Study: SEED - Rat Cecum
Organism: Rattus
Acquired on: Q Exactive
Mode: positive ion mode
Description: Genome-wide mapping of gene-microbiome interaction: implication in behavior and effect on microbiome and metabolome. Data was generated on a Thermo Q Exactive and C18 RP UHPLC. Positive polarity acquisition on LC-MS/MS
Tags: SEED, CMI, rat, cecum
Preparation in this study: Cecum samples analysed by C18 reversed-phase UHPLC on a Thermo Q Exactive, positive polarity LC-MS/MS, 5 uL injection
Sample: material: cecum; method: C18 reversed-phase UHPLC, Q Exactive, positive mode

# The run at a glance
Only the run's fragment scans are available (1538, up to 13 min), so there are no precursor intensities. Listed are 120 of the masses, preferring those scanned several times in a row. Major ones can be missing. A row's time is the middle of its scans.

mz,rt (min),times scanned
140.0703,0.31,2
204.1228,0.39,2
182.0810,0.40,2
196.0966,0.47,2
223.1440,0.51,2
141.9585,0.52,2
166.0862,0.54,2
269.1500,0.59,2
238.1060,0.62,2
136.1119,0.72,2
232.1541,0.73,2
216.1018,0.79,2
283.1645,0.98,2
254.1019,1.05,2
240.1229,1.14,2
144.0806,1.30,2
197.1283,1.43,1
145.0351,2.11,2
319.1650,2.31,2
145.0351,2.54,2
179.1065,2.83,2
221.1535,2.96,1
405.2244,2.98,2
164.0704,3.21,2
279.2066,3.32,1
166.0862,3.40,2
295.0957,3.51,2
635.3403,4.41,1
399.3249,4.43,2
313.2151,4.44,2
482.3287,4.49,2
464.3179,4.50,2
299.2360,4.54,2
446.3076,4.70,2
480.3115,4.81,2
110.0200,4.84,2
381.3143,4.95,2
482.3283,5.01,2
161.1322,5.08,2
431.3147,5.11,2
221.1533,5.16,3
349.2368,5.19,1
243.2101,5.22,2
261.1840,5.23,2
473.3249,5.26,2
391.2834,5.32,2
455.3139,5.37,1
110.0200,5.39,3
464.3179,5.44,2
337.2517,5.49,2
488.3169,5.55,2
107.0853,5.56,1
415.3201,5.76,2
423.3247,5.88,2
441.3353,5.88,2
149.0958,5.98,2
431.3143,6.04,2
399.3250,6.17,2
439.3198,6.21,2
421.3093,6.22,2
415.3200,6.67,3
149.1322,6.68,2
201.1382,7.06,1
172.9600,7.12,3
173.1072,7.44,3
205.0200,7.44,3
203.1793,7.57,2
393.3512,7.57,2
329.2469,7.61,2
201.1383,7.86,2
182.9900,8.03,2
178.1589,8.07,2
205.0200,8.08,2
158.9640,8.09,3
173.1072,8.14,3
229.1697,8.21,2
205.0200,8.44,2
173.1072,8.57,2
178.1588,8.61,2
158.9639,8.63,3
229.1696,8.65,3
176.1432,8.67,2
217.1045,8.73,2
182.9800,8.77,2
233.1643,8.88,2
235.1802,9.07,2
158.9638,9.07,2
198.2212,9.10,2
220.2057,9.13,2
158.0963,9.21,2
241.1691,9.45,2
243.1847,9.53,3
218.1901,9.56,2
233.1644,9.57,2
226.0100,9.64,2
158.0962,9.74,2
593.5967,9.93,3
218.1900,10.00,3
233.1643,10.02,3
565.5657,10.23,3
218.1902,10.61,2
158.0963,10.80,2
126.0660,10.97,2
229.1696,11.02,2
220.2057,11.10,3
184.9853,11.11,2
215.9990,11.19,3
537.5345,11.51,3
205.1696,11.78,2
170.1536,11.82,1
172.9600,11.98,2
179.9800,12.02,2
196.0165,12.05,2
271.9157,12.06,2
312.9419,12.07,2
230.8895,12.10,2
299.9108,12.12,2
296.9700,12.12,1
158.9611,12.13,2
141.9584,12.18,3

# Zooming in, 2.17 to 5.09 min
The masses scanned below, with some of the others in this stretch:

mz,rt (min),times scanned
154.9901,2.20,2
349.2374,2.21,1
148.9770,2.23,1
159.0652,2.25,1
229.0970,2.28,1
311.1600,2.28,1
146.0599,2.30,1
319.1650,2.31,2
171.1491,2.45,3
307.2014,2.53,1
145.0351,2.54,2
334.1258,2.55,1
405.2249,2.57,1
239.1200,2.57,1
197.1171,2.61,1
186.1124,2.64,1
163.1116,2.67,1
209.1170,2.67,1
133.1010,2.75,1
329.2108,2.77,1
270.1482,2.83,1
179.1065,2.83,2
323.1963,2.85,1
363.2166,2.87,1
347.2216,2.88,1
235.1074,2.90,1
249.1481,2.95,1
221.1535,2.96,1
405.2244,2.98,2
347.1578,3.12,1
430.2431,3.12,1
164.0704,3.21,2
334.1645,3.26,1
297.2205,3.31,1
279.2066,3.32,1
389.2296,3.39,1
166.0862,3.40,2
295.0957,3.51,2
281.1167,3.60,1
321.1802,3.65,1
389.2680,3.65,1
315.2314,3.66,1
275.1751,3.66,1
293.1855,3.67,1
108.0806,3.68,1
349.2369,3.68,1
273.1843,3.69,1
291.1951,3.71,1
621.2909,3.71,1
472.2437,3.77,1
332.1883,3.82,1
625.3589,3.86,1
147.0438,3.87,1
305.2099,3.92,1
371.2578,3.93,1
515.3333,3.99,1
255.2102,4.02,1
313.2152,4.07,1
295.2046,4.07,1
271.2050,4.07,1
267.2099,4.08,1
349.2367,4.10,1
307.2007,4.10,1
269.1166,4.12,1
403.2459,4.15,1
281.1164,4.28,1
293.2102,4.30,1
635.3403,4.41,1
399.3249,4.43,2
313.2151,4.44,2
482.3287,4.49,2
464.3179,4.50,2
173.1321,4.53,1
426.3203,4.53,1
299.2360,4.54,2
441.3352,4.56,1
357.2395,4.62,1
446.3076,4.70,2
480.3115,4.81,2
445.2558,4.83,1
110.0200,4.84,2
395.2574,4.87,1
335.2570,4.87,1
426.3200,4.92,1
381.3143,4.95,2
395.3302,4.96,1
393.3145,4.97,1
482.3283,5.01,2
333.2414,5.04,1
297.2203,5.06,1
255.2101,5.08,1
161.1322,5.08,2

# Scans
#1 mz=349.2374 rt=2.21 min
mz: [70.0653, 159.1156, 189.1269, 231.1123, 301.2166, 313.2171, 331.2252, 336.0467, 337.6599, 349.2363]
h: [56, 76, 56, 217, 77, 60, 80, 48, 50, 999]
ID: Neutral losses: 2 H2O to 313.2171. Small ions: 70.0653 C4H8N+. Commonly read as 70.0653 (proline immonium), though other structures fit.

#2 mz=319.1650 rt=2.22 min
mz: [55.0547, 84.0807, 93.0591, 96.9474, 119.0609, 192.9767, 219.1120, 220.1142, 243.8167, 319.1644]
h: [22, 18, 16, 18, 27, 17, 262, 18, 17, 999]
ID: Ion C17H23N2O4+, likely [M+H]+ of C17H22N2O4; structure open. This scan alone may not settle the call. Estimated probability 0.73.
Assigned peaks:
319.1644 C17H23N2O4+ (precursor)
219.1120 C12H15N2O2+
119.0609 C7H7N2+
84.0807 C5H10N+
55.0547 C4H7+

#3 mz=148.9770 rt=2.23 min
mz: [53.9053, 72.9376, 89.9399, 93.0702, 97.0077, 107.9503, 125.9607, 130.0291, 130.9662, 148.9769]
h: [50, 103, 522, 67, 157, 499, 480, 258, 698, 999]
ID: Likely inorganic or metal-containing ion. Estimated probability 0.80.

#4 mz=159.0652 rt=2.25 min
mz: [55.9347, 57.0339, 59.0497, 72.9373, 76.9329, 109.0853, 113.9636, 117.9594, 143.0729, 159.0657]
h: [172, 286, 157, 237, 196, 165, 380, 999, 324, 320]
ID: Best ion formula, uncertain: C7H11O4+. This scan alone may not settle the call.

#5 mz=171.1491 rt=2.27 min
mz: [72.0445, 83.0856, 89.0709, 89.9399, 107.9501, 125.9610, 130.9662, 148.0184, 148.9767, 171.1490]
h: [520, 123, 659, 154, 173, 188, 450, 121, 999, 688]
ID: Best ion formula, uncertain: C9H19N2O+.

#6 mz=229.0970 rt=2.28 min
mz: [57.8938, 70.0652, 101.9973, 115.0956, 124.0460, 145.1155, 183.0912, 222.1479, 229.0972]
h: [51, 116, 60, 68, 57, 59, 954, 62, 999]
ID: Ion C13H13N2O2+, likely [M+H]+ of C13H12N2O2; structure open. Estimated probability 0.86.
Assigned peaks:
229.0972 C13H13N2O2+ (precursor)
183.0912 C12H11N2+
70.0652 C4H8N+

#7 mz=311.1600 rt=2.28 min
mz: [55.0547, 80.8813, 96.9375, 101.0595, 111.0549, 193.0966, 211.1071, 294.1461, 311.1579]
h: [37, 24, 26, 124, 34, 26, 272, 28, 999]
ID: Best ion formula, uncertain: C15H23N2O5+. This scan alone may not settle the call. Estimated probability 0.74.
Assigned peaks:
311.1579 C15H23N2O5+ (precursor)
211.1071 C10H15N2O3+
193.0966 C10H13N2O2+
111.0549 C5H7N2O+
101.0595 C5H9O2+
55.0547 C4H7+

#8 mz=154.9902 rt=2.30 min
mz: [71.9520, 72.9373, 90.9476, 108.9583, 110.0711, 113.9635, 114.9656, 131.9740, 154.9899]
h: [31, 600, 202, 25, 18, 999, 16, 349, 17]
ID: Likely inorganic or metal-containing ion. Estimated probability 0.80.

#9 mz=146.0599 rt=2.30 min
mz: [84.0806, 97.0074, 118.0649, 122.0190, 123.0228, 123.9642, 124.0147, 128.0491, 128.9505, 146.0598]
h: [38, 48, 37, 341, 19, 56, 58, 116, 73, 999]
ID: The ion is C9H8NO+.

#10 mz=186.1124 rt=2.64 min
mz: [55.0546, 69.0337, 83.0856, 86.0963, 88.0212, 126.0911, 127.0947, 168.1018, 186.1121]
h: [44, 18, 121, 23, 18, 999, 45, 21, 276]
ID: The ion is C9H16NO3+. Estimated probability 0.99.
Assigned peaks:
186.1121 C9H16NO3+ (precursor)
126.0911 C7H12NO+
83.0856 C6H11+
55.0546 C4H7+

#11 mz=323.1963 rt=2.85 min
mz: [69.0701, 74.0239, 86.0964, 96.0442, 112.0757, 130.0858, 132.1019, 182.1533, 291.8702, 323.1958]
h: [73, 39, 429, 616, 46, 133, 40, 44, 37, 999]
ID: The ion is C17H27N2O4+. Estimated probability 0.98. Likely class: Carboxylic acids and derivatives.
Assigned peaks:
323.1958 C17H27N2O4+ (precursor)
182.1533 C11H20NO+
132.1019 C6H14NO2+
130.0858 C6H12NO2+
112.0757 C6H10NO+
96.0442 C5H6NO+
86.0964 C5H12N+
74.0239 C2H4NO2+
69.0701 C5H9+

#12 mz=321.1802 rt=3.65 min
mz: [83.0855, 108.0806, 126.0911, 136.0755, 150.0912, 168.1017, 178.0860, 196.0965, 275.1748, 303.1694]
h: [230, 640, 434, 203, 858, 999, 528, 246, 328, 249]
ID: Ion C17H25N2O4+, likely [M+H]+ of C17H24N2O4; structure open. Estimated probability 0.92.
Assigned peaks:
303.1694 C17H23N2O3+
275.1748 C16H23N2O2+
196.0965 C10H14NO3+
178.0860 C10H12NO2+
168.1017 C9H14NO2+
150.0912 C9H12NO+
136.0755 C8H10NO+
126.0911 C7H12NO+
108.0806 C7H10N+
83.0855 C6H11+

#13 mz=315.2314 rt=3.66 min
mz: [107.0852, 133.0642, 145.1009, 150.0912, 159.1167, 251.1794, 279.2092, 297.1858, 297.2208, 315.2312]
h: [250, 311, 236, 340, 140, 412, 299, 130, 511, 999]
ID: The ion is C21H31O2+. Estimated probability 1.00.
Assigned peaks:
315.2312 C21H31O2+ (precursor)
297.2208 C21H29O+
251.1794 C19H23+
159.1167 C12H15+
145.1009 C11H13+
133.0642 C9H9O+
107.0852 C8H11+
Structure candidates for C21H30O2 [M+H]+, most likely first:
16-Dehydropregnenolone, CC(=O)C1=CCC2C3CC=C4CC(O)CCC4(C)C3CCC12C, p=12%
CCOC1=CC2=CCC3C4CCC(=O)C4(C)CCC3C2(C)CC1, p=5%
not listed, p=83%

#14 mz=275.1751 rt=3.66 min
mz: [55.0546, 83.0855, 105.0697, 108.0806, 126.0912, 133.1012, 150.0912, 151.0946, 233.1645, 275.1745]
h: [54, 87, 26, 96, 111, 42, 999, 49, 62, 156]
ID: Best ion formula, uncertain: C16H23N2O2+. Estimated probability 0.73.
Assigned peaks:
275.1745 C16H23N2O2+ (precursor)
233.1645 C14H21N2O+
150.0912 C9H12NO+
133.1012 C10H13+
126.0912 C7H12NO+
108.0806 C7H10N+
83.0855 C6H11+
55.0546 C4H7+

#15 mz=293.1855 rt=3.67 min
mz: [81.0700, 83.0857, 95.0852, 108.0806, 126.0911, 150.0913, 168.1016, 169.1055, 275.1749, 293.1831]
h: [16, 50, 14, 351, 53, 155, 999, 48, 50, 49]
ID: The ion is C16H25N2O3+. Estimated probability 0.98.
Assigned peaks:
293.1831 C16H25N2O3+ (precursor)
275.1749 C16H23N2O2+
168.1016 C9H14NO2+
150.0913 C9H12NO+
126.0911 C7H12NO+
108.0806 C7H10N+
83.0857 C6H11+

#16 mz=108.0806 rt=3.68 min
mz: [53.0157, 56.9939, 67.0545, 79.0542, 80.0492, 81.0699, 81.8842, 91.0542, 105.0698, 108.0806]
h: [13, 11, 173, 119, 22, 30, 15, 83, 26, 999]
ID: The ion is C7H10N+. Estimated probability 1.00.
Assigned peaks:
108.0806 C7H10N+ (precursor)
91.0542 C7H7+
81.0699 C6H9+
80.0492 C5H6N+
79.0542 C6H7+
67.0545 C5H7+

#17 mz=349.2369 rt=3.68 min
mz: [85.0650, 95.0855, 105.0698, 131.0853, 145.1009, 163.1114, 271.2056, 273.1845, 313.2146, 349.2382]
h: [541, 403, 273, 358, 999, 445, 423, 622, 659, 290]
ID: Ion C21H33O4+, likely [M+H]+ of C21H32O4; structure open. Estimated probability 0.94.
Assigned peaks:
349.2382 C21H33O4+ (precursor)
313.2146 C21H29O2+
273.1845 C18H25O2+
271.2056 C19H27O+
163.1114 C11H15O+
145.1009 C11H13+
131.0853 C10H11+
105.0698 C8H9+
95.0855 C7H11+
85.0650 C5H9O+
Structure candidates for C21H32O4 [M+H]+, most likely first:
CC(=O)C1CCC2(O)C1(C)CCC1C34CCC(O)CC3CCC12OC4, p=6%
CC(=O)C1(O)CCC2C3CCC4CC(O)CCC4(C)C3C(=O)CC21C, p=5%
Alfadolone, CC12CC(=O)C3C(CCC4CC(O)CCC43C)C1CCC2C(=O)CO, p=4%
CC(=O)C1CCC2C3CCC4CC(O)C(O)CC4(C)C3C(=O)CC12C, p=3%
not listed, p=82%

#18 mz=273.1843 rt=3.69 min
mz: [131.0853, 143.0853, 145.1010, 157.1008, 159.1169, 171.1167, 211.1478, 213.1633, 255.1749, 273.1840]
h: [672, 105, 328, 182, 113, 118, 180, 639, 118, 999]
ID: The ion is C18H25O2+. Estimated probability 1.00.
Assigned peaks:
273.1840 C18H25O2+ (precursor)
255.1749 C18H23O+
213.1633 C16H21+
211.1478 C16H19+
171.1167 C13H15+
159.1169 C12H15+
157.1008 C12H13+
145.1010 C11H13+
143.0853 C11H11+
131.0853 C10H11+

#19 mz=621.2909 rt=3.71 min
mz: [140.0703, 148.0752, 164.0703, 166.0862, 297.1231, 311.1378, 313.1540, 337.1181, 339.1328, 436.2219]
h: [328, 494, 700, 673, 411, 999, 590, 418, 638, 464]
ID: Ion C33H41N4O8+, likely [M+H]+ of C33H40N4O8; structure open. Estimated probability 0.96. Likely class: Tetrapyrroles and derivatives.
Assigned peaks:
436.2219 C25H30N3O4+
339.1328 C19H19N2O4+
337.1181 C19H17N2O4+
313.1540 C18H21N2O3+
311.1378 C18H19N2O3+
297.1231 C17H17N2O3+
166.0862 C9H12NO2+
164.0703 C9H10NO2+
148.0752 C9H10NO+
140.0703 C7H10NO2+

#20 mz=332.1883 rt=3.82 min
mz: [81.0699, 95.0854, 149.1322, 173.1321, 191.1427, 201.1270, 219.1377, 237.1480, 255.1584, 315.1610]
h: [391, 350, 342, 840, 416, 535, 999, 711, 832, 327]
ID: The ion is C16H30NO4S+. Estimated probability 0.90.
Assigned peaks:
315.1610 C16H27O4S+
255.1584 C14H23O4+
237.1480 C14H21O3+
219.1377 C14H19O2+
201.1270 C14H17O+
191.1427 C13H19O+
173.1321 C13H17+
149.1322 C11H17+
95.0854 C7H11+
81.0699 C6H9+

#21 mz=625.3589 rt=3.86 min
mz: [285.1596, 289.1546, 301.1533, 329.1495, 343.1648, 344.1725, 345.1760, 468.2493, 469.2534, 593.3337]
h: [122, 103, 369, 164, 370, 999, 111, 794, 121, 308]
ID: Ion C34H49N4O7+, likely [M+H]+ of C34H48N4O7; structure open. Estimated probability 0.98. Likely class: Tetrapyrroles and derivatives.
Assigned peaks:
593.3337 C33H45N4O6+
468.2493 C26H34N3O5+
344.1725 C19H24N2O4+•
343.1648 C19H23N2O4+
329.1495 C18H21N2O4+
301.1533 C17H21N2O3+
289.1546 C16H21N2O3+
285.1596 C17H21N2O2+

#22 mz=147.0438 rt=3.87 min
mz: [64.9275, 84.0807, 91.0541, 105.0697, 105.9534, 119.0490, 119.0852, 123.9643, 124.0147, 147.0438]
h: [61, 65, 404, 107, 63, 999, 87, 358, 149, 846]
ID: The ion is C9H7O2+. Estimated probability 1.00.
Assigned peaks:
147.0438 C9H7O2+ (precursor)
119.0490 C8H7O+
91.0541 C7H7+

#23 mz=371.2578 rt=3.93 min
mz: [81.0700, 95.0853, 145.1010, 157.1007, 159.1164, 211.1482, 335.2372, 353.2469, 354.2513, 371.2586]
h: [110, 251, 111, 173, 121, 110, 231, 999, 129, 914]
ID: The ion is C24H35O3+. Estimated probability 1.00.
Assigned peaks:
371.2586 C24H35O3+ (precursor)
353.2469 C24H33O2+
335.2372 C24H31O+
211.1482 C16H19+
159.1164 C12H15+
157.1007 C12H13+
145.1010 C11H13+
95.0853 C7H11+
81.0700 C6H9+

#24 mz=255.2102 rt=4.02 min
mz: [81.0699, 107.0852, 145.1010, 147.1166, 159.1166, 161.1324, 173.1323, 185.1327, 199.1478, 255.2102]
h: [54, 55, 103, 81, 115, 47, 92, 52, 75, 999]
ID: The ion is C19H27+. Estimated probability 1.00. Likely class: Steroids and steroid derivatives.
Assigned peaks:
255.2102 C19H27+ (precursor)
199.1478 C15H19+
185.1327 C14H17+
173.1323 C13H17+
161.1324 C12H17+
159.1166 C12H15+
147.1166 C11H15+
145.1010 C11H13+
107.0852 C8H11+
81.0699 C6H9+

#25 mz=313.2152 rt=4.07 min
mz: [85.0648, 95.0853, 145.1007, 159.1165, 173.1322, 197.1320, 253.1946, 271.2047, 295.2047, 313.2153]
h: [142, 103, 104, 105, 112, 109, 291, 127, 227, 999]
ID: The ion is C21H29O2+. Estimated probability 1.00.
Assigned peaks:
313.2153 C21H29O2+ (precursor)
295.2047 C21H27O+
271.2047 C19H27O+
253.1946 C19H25+
197.1320 C15H17+
173.1322 C13H17+
159.1165 C12H15+
145.1007 C11H13+
95.0853 C7H11+
85.0648 C5H9O+

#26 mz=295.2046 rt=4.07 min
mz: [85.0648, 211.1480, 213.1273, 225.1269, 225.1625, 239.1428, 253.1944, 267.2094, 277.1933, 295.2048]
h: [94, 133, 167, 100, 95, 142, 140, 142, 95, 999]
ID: The ion is C21H27O+. Estimated probability 0.92.
Assigned peaks:
295.2048 C21H27O+ (precursor)
267.2094 C20H27+
253.1944 C19H25+
239.1428 C17H19O+
225.1625 C17H21+
225.1269 C16H17O+
213.1273 C15H17O+
211.1480 C16H19+
85.0648 C5H9O+

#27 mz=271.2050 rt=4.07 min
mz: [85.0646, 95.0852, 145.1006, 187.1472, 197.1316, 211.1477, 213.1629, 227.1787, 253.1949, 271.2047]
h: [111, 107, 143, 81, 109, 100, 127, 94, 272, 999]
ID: The ion is C19H27O+. Estimated probability 1.00. Likely class: Steroids and steroid derivatives.
Assigned peaks:
271.2047 C19H27O+ (precursor)
253.1949 C19H25+
227.1787 C17H23+
213.1629 C16H21+
211.1477 C16H19+
197.1316 C15H17+
187.1472 C14H19+
145.1006 C11H13+
95.0852 C7H11+
85.0646 C5H9O+

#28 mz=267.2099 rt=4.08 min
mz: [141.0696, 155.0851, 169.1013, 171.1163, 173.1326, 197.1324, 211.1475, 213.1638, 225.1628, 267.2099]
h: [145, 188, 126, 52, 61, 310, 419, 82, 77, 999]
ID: The ion is C20H27+. Estimated probability 1.00.
Assigned peaks:
267.2099 C20H27+ (precursor)
225.1628 C17H21+
213.1638 C16H21+
211.1475 C16H19+
197.1324 C15H17+
173.1326 C13H17+
171.1163 C13H15+
169.1013 C13H13+
155.0851 C12H11+
141.0696 C11H9+

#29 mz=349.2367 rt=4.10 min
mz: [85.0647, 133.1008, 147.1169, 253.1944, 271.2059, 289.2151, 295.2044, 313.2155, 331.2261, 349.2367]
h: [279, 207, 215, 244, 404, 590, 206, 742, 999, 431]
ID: Level 3: related to the [M+H-H2O]+ ion of Prostaglandin E2, CCCCCC(O)C=CC1C(O)CC(=O)C1CC=CCCCC(=O)O, with +CH2 (+14.0157 Da). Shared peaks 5, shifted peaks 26. That gives C21H33O4+. The scaffold is a hypothesis.
Assigned peaks:
349.2367 C21H33O4+ (precursor)
331.2261 C21H31O3+
313.2155 C21H29O2+
295.2044 C21H27O+
289.2151 C19H29O2+
271.2059 C19H27O+
253.1944 C19H25+
147.1169 C11H15+
133.1008 C10H13+

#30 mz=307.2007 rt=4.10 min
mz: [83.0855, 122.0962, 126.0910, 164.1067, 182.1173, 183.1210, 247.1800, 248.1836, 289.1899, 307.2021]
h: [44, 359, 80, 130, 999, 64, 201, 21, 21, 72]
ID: Best ion formula, uncertain: C17H27N2O3+. Estimated probability 0.51.
Assigned peaks:
307.2021 C17H27N2O3+ (precursor)
247.1800 C15H23N2O+
182.1173 C10H16NO2+
164.1067 C10H14NO+
126.0910 C7H12NO+
122.0962 C8H12N+
83.0855 C6H11+

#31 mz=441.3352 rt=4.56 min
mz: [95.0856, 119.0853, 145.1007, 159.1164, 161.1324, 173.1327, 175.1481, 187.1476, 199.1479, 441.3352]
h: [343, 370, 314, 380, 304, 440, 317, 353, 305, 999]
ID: Level 3: related to the [M+H]+ ion of 9-acetyl-17-hydroxy-10,14-dimethyl-20-oxahexacyclo[11.9.0.0<2,10>.0<4,9>.0<14, 19>.0<19,21>]docosane, CC(=O)C12CCCCC1CC1C3CC4OC45CC(O)CCC5(C)C3CCC12C, with +C4H6 (+54.0470 Da). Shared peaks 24, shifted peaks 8. That gives C29H44O3 ([M+H]+). The link is tentative.
Assigned peaks:
441.3352 C29H45O3+ (precursor)
199.1479 C15H19+
187.1476 C14H19+
175.1481 C13H19+
173.1327 C13H17+
161.1324 C12H17+
159.1164 C12H15+
145.1007 C11H13+
119.0853 C9H11+
95.0856 C7H11+

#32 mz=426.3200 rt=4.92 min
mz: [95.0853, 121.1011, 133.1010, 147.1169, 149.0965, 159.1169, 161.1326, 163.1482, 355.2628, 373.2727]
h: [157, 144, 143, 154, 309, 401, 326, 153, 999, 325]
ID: Ion C24H44NO5+, likely [M+NH4]+ of C24H40O5; structure open. Estimated probability 0.93. Likely class: Steroids and steroid derivatives.
Assigned peaks:
373.2727 C24H37O3+
355.2628 C24H35O2+
163.1482 C12H19+
161.1326 C12H17+
159.1169 C12H15+
149.0965 C10H13O+
147.1169 C11H15+
133.1010 C10H13+
121.1011 C9H13+
95.0853 C7H11+
Structure candidates for C24H40O5 [M+NH4]+, most likely first:
CC(CCC(=O)O)C1CCC2C3CCC4CCC(O)C(O)(O)C4(C)C3CCC12C, p=7%
Muricholic acid, CC(CCC(=O)O)C1CCC2C3C(O)C(O)C4CC(O)CCC4(C)C3CCC12C, p=6%
3beta,5alpha,6beta-Trihydroxycholan-24-oic Acid, CC(CCC(=O)O)C1CCC2C3CC(O)C4(O)CC(O)CCC4(C)C3CCC12C, p=6%
CC(CCC(=O)O)C1CCC2C3C(O)CC4CC(O)CCC4(C)C3C(O)CC12C, p=4%
3a,4b,7a-trihydroxy-5b-cholanoic acid, CC(CCC(=O)O)C1CCC2C3C(O)CC4C(O)C(O)CCC4(C)C3CCC12C, p=3%
not listed, p=74%

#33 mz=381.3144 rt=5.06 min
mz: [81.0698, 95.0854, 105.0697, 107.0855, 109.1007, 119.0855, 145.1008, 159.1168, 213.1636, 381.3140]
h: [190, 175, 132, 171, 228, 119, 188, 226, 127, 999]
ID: The ion is C27H41O+. Estimated probability 1.00. Likely class: Steroids and steroid derivatives.
Assigned peaks:
381.3140 C27H41O+ (precursor)
213.1636 C16H21+
159.1168 C12H15+
145.1008 C11H13+
119.0855 C9H11+
109.1007 C8H13+
107.0855 C8H11+
105.0697 C8H9+
95.0854 C7H11+
81.0698 C6H9+

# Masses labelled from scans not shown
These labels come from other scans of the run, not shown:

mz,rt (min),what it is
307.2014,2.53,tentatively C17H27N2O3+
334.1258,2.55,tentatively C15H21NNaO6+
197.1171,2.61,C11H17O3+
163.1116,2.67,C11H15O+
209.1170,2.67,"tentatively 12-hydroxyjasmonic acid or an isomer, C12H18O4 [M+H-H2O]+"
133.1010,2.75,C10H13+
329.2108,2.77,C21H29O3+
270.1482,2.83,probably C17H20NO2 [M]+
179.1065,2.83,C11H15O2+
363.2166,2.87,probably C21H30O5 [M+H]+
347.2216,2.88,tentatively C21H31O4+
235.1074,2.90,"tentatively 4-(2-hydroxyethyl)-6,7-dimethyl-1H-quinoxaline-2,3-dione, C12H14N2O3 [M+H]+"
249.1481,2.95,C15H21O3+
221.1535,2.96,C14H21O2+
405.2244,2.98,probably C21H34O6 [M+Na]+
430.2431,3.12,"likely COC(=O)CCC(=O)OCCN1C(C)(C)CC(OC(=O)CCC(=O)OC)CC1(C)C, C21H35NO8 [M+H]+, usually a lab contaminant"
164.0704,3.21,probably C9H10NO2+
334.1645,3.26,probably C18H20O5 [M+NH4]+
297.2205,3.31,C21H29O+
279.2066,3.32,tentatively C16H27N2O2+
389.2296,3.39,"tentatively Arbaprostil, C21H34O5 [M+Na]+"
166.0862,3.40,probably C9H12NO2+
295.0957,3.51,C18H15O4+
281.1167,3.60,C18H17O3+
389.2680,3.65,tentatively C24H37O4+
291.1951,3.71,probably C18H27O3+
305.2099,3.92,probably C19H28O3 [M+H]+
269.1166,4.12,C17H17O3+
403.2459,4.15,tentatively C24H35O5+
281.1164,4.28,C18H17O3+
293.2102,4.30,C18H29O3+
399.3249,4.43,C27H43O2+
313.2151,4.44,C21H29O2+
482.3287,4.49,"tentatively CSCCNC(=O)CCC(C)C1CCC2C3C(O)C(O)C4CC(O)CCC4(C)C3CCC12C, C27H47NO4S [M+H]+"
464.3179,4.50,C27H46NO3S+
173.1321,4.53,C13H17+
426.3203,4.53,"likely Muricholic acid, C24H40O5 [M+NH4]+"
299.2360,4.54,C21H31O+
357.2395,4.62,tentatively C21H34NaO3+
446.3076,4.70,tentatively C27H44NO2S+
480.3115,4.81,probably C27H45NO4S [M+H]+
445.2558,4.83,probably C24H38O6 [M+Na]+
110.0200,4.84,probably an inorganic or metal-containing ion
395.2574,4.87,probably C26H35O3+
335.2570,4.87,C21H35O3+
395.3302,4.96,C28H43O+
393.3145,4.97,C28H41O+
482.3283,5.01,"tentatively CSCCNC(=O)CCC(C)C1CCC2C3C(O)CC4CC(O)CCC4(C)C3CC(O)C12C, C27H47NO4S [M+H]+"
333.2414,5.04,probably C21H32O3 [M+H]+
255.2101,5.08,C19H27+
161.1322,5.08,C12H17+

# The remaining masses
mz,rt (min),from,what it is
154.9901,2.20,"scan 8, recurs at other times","probably an inorganic or metal-containing ion (perhaps background, or a peak's tail)"
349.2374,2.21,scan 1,unknown
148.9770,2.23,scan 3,probably an inorganic or metal-containing ion
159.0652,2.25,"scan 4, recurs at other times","tentatively C7H11O4+ (perhaps background, or a peak's tail)"
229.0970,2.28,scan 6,probably C13H12N2O2 [M+H]+
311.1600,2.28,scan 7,tentatively C15H23N2O5+
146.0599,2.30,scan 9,probably C9H8NO+
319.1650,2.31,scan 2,probably C17H22N2O4 [M+H]+
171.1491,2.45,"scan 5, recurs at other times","tentatively C9H19N2O+ (perhaps background, or a peak's tail)"
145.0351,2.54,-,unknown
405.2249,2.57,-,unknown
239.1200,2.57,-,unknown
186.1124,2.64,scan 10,C9H16NO3+
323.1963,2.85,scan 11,C17H27N2O4+
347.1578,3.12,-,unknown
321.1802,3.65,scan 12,probably C17H24N2O4 [M+H]+
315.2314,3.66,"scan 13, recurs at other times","C21H31O2+ (perhaps background, or a peak's tail)"
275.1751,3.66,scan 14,tentatively C16H23N2O2+
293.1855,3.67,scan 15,C16H25N2O3+
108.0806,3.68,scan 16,C7H10N+
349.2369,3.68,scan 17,probably C21H32O4 [M+H]+
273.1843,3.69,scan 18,C18H25O2+
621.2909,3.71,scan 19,probably C33H40N4O8 [M+H]+
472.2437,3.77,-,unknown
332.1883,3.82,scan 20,C16H30NO4S+
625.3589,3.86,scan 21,probably C34H48N4O7 [M+H]+
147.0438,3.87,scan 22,C9H7O2+
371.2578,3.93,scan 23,C24H35O3+
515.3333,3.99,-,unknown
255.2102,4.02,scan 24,C19H27+
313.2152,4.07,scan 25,C21H29O2+
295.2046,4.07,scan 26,C21H27O+
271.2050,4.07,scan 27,C19H27O+
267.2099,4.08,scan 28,C20H27+
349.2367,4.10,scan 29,C21H33O4+
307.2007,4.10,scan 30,tentatively C17H27N2O3+
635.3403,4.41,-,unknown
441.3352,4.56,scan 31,probably C29H44O3 [M+H]+
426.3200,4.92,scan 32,probably C24H40O5 [M+NH4]+
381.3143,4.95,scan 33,C27H41O+
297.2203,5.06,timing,probably [M+H-2H2O]+ of the molecule that gives 333.2414 (C21H32O3)

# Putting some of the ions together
- At 5.04 min, 2 masses probably come from one molecule, C21H32O3: 333.2414 [M+H]+ and 297.2203 [M+H-2H2O]+.